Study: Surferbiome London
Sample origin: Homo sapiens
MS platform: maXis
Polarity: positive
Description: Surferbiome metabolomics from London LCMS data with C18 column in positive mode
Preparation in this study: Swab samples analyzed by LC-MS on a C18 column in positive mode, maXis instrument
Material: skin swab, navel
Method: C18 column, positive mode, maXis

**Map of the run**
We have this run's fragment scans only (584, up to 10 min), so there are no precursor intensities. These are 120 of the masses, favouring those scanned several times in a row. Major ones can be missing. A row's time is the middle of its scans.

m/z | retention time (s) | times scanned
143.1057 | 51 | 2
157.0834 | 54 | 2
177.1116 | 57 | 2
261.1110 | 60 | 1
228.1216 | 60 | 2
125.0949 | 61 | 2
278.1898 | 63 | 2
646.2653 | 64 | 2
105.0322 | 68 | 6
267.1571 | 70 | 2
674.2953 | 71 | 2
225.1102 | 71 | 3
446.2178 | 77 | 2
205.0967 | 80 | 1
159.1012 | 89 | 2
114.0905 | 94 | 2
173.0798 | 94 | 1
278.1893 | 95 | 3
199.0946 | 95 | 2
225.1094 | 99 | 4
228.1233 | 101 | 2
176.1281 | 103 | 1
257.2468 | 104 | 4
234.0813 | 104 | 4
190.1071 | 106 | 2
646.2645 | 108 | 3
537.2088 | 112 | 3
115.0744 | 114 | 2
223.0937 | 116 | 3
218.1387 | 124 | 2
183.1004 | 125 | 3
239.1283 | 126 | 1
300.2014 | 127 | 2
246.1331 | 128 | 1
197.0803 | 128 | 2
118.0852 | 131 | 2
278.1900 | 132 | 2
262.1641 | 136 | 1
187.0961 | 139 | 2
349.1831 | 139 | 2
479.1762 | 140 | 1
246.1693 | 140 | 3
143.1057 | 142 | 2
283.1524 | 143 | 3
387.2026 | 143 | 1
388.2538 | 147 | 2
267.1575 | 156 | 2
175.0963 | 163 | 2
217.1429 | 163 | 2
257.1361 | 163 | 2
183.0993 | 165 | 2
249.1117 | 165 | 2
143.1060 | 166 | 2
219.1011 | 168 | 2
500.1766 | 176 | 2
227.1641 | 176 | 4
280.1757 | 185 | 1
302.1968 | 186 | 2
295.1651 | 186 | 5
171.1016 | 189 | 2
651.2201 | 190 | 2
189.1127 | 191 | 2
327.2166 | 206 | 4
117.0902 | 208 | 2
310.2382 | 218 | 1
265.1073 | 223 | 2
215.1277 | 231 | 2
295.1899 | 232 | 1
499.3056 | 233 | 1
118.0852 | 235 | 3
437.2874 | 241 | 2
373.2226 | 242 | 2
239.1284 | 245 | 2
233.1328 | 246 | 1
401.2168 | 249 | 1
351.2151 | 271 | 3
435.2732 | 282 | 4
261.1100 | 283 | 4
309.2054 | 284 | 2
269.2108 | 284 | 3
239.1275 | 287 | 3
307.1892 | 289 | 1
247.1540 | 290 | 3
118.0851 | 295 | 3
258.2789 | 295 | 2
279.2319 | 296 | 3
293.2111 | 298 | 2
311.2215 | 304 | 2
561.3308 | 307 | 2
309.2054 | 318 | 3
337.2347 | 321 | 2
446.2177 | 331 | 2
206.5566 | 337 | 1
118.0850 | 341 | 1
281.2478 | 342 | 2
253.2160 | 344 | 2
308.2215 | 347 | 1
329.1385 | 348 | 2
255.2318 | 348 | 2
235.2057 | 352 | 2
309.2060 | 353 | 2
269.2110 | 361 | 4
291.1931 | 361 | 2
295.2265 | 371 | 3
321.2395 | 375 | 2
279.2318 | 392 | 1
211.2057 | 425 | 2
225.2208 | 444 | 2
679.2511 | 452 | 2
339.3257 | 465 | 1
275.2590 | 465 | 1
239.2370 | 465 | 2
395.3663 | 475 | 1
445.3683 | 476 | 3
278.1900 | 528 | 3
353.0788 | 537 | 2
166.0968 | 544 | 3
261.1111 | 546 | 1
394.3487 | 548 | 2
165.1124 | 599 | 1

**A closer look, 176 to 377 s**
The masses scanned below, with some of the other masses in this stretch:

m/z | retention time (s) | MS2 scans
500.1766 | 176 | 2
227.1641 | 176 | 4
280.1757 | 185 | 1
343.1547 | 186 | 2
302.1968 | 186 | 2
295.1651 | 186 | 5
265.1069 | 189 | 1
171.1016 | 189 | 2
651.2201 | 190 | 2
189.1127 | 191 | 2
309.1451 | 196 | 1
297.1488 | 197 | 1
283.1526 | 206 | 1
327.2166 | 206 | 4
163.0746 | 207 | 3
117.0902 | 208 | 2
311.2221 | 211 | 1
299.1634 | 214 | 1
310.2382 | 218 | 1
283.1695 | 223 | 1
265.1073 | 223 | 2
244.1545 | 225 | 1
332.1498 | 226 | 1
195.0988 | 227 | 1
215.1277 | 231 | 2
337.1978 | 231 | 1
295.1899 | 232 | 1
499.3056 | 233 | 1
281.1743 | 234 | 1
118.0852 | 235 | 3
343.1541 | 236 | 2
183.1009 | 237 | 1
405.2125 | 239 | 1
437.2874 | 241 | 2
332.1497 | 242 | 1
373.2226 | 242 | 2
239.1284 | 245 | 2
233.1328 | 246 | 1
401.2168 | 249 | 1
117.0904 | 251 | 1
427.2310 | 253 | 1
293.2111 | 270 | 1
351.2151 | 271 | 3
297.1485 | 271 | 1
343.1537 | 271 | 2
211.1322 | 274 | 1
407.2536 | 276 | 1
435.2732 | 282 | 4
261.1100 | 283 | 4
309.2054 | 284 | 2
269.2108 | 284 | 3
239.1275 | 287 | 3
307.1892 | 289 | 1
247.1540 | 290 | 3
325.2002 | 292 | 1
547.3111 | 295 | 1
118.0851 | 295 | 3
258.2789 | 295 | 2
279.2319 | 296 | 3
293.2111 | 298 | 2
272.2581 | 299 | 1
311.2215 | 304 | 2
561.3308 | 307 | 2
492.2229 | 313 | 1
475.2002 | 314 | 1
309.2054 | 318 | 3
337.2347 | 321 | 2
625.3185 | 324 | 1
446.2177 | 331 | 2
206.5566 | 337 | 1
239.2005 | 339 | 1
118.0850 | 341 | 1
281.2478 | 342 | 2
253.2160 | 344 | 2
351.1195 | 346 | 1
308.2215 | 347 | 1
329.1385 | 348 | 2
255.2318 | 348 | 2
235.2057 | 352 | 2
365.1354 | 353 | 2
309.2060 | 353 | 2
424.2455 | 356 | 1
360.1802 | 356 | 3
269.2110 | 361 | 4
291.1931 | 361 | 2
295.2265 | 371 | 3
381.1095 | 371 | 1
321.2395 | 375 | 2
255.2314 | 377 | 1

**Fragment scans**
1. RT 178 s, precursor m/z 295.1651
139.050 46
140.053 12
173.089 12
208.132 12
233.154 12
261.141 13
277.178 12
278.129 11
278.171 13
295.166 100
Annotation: Unknown.

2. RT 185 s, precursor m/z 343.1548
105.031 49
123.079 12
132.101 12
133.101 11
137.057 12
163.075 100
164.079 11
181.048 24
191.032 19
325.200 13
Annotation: [M+H]+ of C20H22O5; probably Di(propylene glycol) dibenzoate, CC(COCC(C)OC(=O)c1ccccc1)OC(=O)c1ccccc1 or a near isomer. Class: Benzene and substituted derivatives.
Structure candidates for C20H22O5 [M+H]+, most likely first:
Di(propylene glycol) dibenzoate, CC(COCC(C)OC(=O)c1ccccc1)OC(=O)c1ccccc1 43%
2-(2-benzoyloxypropoxy)propyl benzoate, CC(COC(=O)c1ccccc1)OCC(C)OC(=O)c1ccccc1 10%
3-(3-benzoyloxypropoxy)propyl benzoate, O=C(OCCCOCCCOC(=O)c1ccccc1)c1ccccc1 8%
something else 39%
Assigned peaks:
m/z 123.079 C8H11O+
m/z 133.101 C10H13+
m/z 163.075 C10H11O2+
m/z 181.048 C9H9O4+

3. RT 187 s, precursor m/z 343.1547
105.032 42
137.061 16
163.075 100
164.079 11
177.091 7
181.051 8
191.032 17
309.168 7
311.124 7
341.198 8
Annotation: [M+H]+ of C20H22O5; probably Di(propylene glycol) dibenzoate, CC(COCC(C)OC(=O)c1ccccc1)OC(=O)c1ccccc1 or a near isomer.
Structure candidates for C20H22O5 [M+H]+, most likely first:
Di(propylene glycol) dibenzoate, CC(COCC(C)OC(=O)c1ccccc1)OC(=O)c1ccccc1 43%
2-(2-benzoyloxypropoxy)propyl benzoate, CC(COC(=O)c1ccccc1)OCC(C)OC(=O)c1ccccc1 11%
3-(3-benzoyloxypropoxy)propyl benzoate, O=C(OCCCOCCCOC(=O)c1ccccc1)c1ccccc1 8%
something else 38%
Assigned peaks:
m/z 163.075 C10H11O2+
m/z 177.091 C11H13O2+
m/z 191.032 C10H7O4+

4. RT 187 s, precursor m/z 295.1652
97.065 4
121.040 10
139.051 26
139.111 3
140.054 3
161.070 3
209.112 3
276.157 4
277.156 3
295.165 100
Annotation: Best ion formula, uncertain: C15H23N2O4+.
Structure candidates for C15H22N2O4 [M+H]+, most likely first:
CC(C)(C)OC(=O)N(C(=O)OC(C)(C)C)c1ccccn1 14%
something else 86%
Assigned peaks:
m/z 97.065 C6H9O+
m/z 139.051 C6H7N2O2+
m/z 139.111 C9H15O+
m/z 161.070 C9H9N2O+
m/z 295.165 precursor

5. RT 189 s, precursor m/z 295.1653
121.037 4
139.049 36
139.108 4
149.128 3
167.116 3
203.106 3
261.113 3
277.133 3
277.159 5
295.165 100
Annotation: Best ion formula, uncertain: C15H23N2O4+.
Assigned peaks:
m/z 139.049 C6H7N2O2+
m/z 149.128 C6H17N2O2+
m/z 203.106 C13H15O2+ (C2H8N2O2 lost)
m/z 295.165 precursor

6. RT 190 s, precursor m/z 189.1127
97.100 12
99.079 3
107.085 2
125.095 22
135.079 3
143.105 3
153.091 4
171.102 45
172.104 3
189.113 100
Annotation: Neutral formula C9H16O4 ([M+H]+); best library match Azelaic acid, SMILES C(CCCCC(=O)O)CCC(=O)O.
Assigned peaks:
m/z 97.100 C7H13+ (C2H4O4 lost)
m/z 107.085 C8H11+
m/z 125.095 C8H13O+ (CH2O2 + H2O lost)
m/z 135.079 C9H11O+ (3 H2O lost)
m/z 153.091 C9H13O2+ (2 H2O lost)
m/z 171.102 C9H15O3+ (H2O lost)
m/z 189.113 precursor

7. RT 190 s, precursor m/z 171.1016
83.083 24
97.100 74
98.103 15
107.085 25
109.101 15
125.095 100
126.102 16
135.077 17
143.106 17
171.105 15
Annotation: Appears at about the same time as scan 6, and the two masses fit one molecule, C9H16O4, as [M+H]+ there and [M+H-H2O]+ here. So this ion is probably C9H15O3+.
Structure candidates for C9H14O3 [M+H]+, most likely first:
3-butyl-3-methyloxolane-2,5-dione, CCCCC1(C)CC(=O)OC1=O 5%
3,3,4,4-tetramethyloxane-2,6-dione, CC1(C)CC(=O)OC(=O)C1(C)C 4%
3-methyl-3-propyloxane-2,6-dione, CCCC1(C)CCC(=O)OC1=O 3%
something else 88%
Assigned peaks:
m/z 97.100 C7H13+ (C2H2O3 lost)
m/z 107.085 C8H11+ (CH2O2 + H2O lost)
m/z 109.101 C8H13+ (CH2O3 lost)
m/z 125.095 C8H13O+ (CH2O2 lost)
m/z 143.106 C8H15O2+ (CO lost)

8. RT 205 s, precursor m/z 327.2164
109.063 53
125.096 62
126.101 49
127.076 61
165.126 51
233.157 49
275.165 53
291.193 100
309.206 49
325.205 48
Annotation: Best ion formula, uncertain: C18H31O5+.

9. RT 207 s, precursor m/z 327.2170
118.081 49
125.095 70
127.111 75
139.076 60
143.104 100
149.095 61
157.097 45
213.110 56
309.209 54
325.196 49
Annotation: Best ion formula, uncertain: C18H31O5+.

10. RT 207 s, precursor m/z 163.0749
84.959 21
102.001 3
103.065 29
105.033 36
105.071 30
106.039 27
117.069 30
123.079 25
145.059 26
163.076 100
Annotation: Ion formula C10H11O2+; adduct and structure open. May be an in-source fragment.

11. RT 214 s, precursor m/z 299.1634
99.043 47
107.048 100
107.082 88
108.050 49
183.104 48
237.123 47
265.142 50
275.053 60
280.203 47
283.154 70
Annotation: Best ion formula, uncertain: C19H23O3+. This spectrum alone may not be enough to confirm it. Much of the strong signal is not assigned to this ion.

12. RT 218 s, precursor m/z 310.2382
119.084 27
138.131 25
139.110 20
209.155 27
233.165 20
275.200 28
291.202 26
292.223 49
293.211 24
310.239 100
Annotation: Mass differences fit NH3 to 293.211, H2O + NH3 to 275.200.

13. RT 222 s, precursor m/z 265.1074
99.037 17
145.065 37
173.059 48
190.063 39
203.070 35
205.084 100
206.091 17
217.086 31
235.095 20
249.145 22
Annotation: Best ion formula, uncertain: C14H17O5+.
Assigned peaks:
m/z 145.065 C10H9O+
m/z 173.059 C11H9O2+ (C3H8O3 lost)
m/z 203.070 C12H11O3+ (C2H6O2 lost)
m/z 205.084 C12H13O3+ (C2H4O2 lost)
m/z 217.086 C13H13O3+ (CH4O2 lost)
m/z 235.095 C13H15O4+ (CH2O lost)

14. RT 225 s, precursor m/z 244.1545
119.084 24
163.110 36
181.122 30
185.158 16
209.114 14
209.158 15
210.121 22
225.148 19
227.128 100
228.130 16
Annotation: Ion formula C12H22NO4+; adduct and structure open.

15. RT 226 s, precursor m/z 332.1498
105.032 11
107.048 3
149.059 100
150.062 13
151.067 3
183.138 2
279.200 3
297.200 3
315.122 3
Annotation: Best ion formula, uncertain: C18H22NO5+. A better scan would help confirm this.
Assigned peaks:
m/z 149.059 C9H9O2+

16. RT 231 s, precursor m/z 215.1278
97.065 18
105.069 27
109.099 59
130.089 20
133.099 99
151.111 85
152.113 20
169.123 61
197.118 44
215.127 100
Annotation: Best ion formula, uncertain: C11H19O4+.

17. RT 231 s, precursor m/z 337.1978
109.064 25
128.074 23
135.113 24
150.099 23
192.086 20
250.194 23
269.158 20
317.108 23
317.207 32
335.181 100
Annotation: Unassigned.

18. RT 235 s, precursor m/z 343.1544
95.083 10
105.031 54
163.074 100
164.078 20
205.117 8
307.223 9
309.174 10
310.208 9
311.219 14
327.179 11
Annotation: [M+H]+ of C20H22O5; probably Di(propylene glycol) dibenzoate, CC(COCC(C)OC(=O)c1ccccc1)OC(=O)c1ccccc1 or a near isomer. Much of the strong signal is not assigned to this ion.

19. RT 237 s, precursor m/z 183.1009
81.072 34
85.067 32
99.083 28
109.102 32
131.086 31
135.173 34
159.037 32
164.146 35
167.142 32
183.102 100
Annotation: Ion formula C10H15O3+; adduct and structure open. A better scan would help confirm this. Much of the strong signal is not assigned to this ion.

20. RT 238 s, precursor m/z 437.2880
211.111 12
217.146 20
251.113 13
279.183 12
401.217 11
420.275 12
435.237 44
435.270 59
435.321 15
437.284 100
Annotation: Unknown.

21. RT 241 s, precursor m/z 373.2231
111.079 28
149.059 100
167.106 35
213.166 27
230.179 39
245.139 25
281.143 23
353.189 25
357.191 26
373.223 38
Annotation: Best ion formula, uncertain: C19H33O7+. Another ion of the same compound would help confirm this. Much of the strong signal is not assigned to this ion.

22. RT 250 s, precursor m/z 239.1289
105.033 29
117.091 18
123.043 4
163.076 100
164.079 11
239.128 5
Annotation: Best ion formula, uncertain: C13H19O4+. A better scan would help confirm this.

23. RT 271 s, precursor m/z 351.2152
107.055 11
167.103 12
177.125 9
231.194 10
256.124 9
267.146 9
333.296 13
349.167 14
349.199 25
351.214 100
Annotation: Best ion formula, uncertain: C18H32NaO5+. This spectrum alone may not be enough to confirm it.

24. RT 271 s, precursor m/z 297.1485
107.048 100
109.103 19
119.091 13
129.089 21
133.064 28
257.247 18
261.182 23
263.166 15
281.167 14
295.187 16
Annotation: Best ion formula, uncertain: C19H21O3+. Much of the strong signal is not assigned to this ion.

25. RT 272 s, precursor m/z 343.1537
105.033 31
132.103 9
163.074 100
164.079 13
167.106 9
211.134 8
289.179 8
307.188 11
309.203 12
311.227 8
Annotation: [M+H]+ of C20H22O5; probably Di(propylene glycol) dibenzoate, CC(COCC(C)OC(=O)c1ccccc1)OC(=O)c1ccccc1 or a near isomer.
Structure candidates for C20H22O5 [M+H]+, most likely first:
Di(propylene glycol) dibenzoate, CC(COCC(C)OC(=O)c1ccccc1)OC(=O)c1ccccc1 43%
2-(2-benzoyloxypropoxy)propyl benzoate, CC(COC(=O)c1ccccc1)OCC(C)OC(=O)c1ccccc1 6%
3-(3-benzoyloxypropoxy)propyl benzoate, O=C(OCCCOCCCOC(=O)c1ccccc1)c1ccccc1 5%
something else 46%
Assigned peaks:
m/z 105.033 C7H5O+
m/z 163.074 C10H11O2+
m/z 167.106 C10H15O2+

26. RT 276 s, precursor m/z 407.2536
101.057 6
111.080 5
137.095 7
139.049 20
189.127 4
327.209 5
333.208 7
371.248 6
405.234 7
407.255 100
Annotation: Fragments with one fitting formula: 139.049 C6H7N2O2+.

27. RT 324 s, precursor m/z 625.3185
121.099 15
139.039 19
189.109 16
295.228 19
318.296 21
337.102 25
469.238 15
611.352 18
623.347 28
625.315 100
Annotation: Ion formula C30H50NaO12+; adduct and structure open. Another ion of the same compound would help confirm this.

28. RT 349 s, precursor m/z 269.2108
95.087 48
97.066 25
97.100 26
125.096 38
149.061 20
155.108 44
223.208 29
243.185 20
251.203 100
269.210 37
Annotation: Best ion formula, uncertain: C16H29O3+. Much of the strong signal is not assigned to this ion.

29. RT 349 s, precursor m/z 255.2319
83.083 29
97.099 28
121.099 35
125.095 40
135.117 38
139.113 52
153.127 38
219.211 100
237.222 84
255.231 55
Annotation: Ion formula C16H31O2+; adduct and structure open. A better scan would help confirm this.

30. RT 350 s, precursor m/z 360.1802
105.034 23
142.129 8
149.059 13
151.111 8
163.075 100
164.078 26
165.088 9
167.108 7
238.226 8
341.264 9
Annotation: Best ion formula, uncertain: C20H26NO5+.
Assigned peaks:
m/z 149.059 C9H9O2+
m/z 151.111 C10H15O+
m/z 163.075 C10H11O2+

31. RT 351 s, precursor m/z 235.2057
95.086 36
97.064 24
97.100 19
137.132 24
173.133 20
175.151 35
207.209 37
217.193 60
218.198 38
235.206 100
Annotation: Ion formula C16H27O+; adduct and structure open. Much of the strong signal is not assigned to this ion.

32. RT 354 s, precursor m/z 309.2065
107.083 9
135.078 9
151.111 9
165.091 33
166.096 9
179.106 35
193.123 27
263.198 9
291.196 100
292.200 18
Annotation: Tentatively the lipid FA 18:4;O2 (C18H28O4, [M+H]+).
Assigned peaks:
m/z 151.111 C10H15O+
m/z 165.091 C10H13O2+
m/z 179.106 C11H15O2+
m/z 263.198 C17H27O2+ (CH2O2 lost)
m/z 291.196 C18H27O3+ (H2O lost)

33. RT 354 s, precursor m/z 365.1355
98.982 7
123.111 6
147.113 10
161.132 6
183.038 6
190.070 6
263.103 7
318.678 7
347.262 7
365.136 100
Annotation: Ion formula C20H22NaO5+; adduct and structure open. Another ion of the same compound would help confirm this.

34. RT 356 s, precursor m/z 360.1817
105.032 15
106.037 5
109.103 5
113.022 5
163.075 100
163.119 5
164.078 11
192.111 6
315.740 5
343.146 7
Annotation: Best ion formula, uncertain: C20H26NO5+.
Assigned peaks:
m/z 113.022 C5H5O3+
m/z 163.075 C10H11O2+

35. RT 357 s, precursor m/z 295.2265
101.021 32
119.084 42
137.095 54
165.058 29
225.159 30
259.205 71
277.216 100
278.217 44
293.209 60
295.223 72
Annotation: Candidate ion formulas, none certain: C18H31O3+, score 0.91. Assuming C18H31O3+: assigned ions: 277.216 C18H29O2+, 259.205 C18H27O+, 137.095 C9H13O+, 119.084 C9H11+. Mass differences fit 2 H2O to 259.205.

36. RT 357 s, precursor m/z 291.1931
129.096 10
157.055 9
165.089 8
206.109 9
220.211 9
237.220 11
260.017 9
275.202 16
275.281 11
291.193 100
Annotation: Best ion formula, uncertain: C16H28NaO3+. Another ion of the same compound would help confirm this.

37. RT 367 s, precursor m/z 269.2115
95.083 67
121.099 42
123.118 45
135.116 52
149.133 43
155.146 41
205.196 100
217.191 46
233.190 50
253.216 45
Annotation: Ion formula C16H29O3+; adduct and structure open. Much of the strong signal is not assigned to this ion.

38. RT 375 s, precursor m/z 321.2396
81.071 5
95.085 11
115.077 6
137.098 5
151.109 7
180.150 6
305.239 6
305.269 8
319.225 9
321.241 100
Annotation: Best ion formula, uncertain: C18H34NaO3+. This spectrum alone may not be enough to confirm it.

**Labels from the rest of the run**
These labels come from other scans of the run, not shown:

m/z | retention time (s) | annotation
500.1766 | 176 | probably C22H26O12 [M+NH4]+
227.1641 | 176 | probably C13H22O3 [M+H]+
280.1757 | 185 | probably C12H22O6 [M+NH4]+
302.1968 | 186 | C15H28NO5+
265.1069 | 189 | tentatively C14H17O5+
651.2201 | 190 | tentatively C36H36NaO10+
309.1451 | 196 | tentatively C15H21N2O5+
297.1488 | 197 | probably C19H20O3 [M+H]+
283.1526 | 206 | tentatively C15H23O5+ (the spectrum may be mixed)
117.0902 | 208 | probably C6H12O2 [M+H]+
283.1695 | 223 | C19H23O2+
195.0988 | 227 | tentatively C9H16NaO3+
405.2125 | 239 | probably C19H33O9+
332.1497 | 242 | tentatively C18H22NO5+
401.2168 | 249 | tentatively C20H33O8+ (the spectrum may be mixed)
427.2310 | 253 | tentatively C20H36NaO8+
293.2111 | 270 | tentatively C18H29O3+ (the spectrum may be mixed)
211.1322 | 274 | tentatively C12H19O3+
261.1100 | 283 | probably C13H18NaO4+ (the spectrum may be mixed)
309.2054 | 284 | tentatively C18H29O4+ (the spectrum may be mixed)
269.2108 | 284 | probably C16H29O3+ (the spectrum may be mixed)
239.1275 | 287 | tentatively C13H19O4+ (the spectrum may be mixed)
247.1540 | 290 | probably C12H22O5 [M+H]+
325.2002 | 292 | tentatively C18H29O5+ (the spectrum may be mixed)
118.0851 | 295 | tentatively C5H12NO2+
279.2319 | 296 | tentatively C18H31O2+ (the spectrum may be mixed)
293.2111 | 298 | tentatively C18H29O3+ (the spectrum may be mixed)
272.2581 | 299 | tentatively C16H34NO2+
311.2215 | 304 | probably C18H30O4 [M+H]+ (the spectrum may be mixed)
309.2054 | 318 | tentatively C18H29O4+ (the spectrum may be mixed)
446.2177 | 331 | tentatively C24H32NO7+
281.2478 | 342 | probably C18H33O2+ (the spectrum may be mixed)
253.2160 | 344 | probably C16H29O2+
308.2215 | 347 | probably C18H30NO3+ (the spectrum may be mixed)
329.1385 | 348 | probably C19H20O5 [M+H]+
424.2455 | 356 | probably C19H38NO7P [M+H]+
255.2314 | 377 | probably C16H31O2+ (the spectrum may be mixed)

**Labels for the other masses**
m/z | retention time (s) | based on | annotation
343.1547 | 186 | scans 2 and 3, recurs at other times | likely Di(propylene glycol) dibenzoate or an isomer, C20H22O5 [M+H]+, usually a lab contaminant (perhaps background, or a peak's tail)
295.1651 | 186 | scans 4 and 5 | tentatively C15H23N2O4+
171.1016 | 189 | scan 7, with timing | probably [M+H-H2O]+ of the molecule that gives 189.1127 (putatively Azelaic acid)
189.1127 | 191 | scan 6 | putatively Azelaic acid, C9H16O4 [M+H]+
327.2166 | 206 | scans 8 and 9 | tentatively C18H31O5+
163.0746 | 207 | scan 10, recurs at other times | probably C10H11O2+ (perhaps background, or a peak's tail)
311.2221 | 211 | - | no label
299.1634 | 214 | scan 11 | tentatively C19H23O3+ (the spectrum may be mixed)
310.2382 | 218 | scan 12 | no label
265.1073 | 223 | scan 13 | tentatively C14H17O5+
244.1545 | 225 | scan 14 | probably C12H22NO4+
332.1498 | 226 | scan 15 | tentatively C18H22NO5+
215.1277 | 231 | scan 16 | tentatively C11H19O4+
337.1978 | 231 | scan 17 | no label
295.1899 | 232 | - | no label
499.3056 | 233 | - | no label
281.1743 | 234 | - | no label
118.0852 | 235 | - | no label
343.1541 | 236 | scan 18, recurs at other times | likely Di(propylene glycol) dibenzoate or an isomer, C20H22O5 [M+H]+ (the spectrum may be mixed), usually a lab contaminant (perhaps background, or a peak's tail)
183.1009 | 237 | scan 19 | probably C10H15O3+ (the spectrum may be mixed)
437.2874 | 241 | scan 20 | no label
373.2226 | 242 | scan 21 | tentatively C19H33O7+ (the spectrum may be mixed)
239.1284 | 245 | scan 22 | tentatively C13H19O4+
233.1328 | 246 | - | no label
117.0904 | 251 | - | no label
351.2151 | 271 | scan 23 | tentatively C18H32NaO5+
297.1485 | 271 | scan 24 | tentatively C19H21O3+ (the spectrum may be mixed)
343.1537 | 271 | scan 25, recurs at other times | likely Di(propylene glycol) dibenzoate or an isomer, C20H22O5 [M+H]+, usually a lab contaminant (perhaps background, or a peak's tail)
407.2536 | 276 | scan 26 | no label
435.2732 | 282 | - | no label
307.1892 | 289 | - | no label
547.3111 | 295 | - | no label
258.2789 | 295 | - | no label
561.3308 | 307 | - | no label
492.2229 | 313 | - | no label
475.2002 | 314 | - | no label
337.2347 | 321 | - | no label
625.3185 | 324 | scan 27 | probably C30H50NaO12+
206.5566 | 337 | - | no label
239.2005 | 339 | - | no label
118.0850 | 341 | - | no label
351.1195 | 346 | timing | probably [M+Na]+ of the molecule that gives 329.1385 (C19H20O5)
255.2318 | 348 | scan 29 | probably C16H31O2+
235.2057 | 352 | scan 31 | probably C16H27O+ (the spectrum may be mixed)
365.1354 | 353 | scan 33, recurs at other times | probably C20H22NaO5+ (perhaps background, or a peak's tail)
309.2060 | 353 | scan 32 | tentatively FA 18:4;O2, C18H28O4 [M+H]+
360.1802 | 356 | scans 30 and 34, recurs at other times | tentatively C20H26NO5+ (perhaps background, or a peak's tail)
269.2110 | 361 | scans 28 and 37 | tentatively C16H29O3+ (the spectrum may be mixed)
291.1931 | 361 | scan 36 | tentatively C16H28NaO3+
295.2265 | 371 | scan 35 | no label
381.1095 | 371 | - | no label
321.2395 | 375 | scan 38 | tentatively C18H34NaO3+

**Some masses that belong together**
- At 191 s, 2 masses probably come from one molecule, putatively Azelaic acid (C9H16O4): 189.1127 [M+H]+ and 171.1016 [M+H-H2O]+.
- At 348 s, 2 masses probably come from one molecule, C19H20O5: 329.1385 [M+H]+ and 351.1195 [M+Na]+.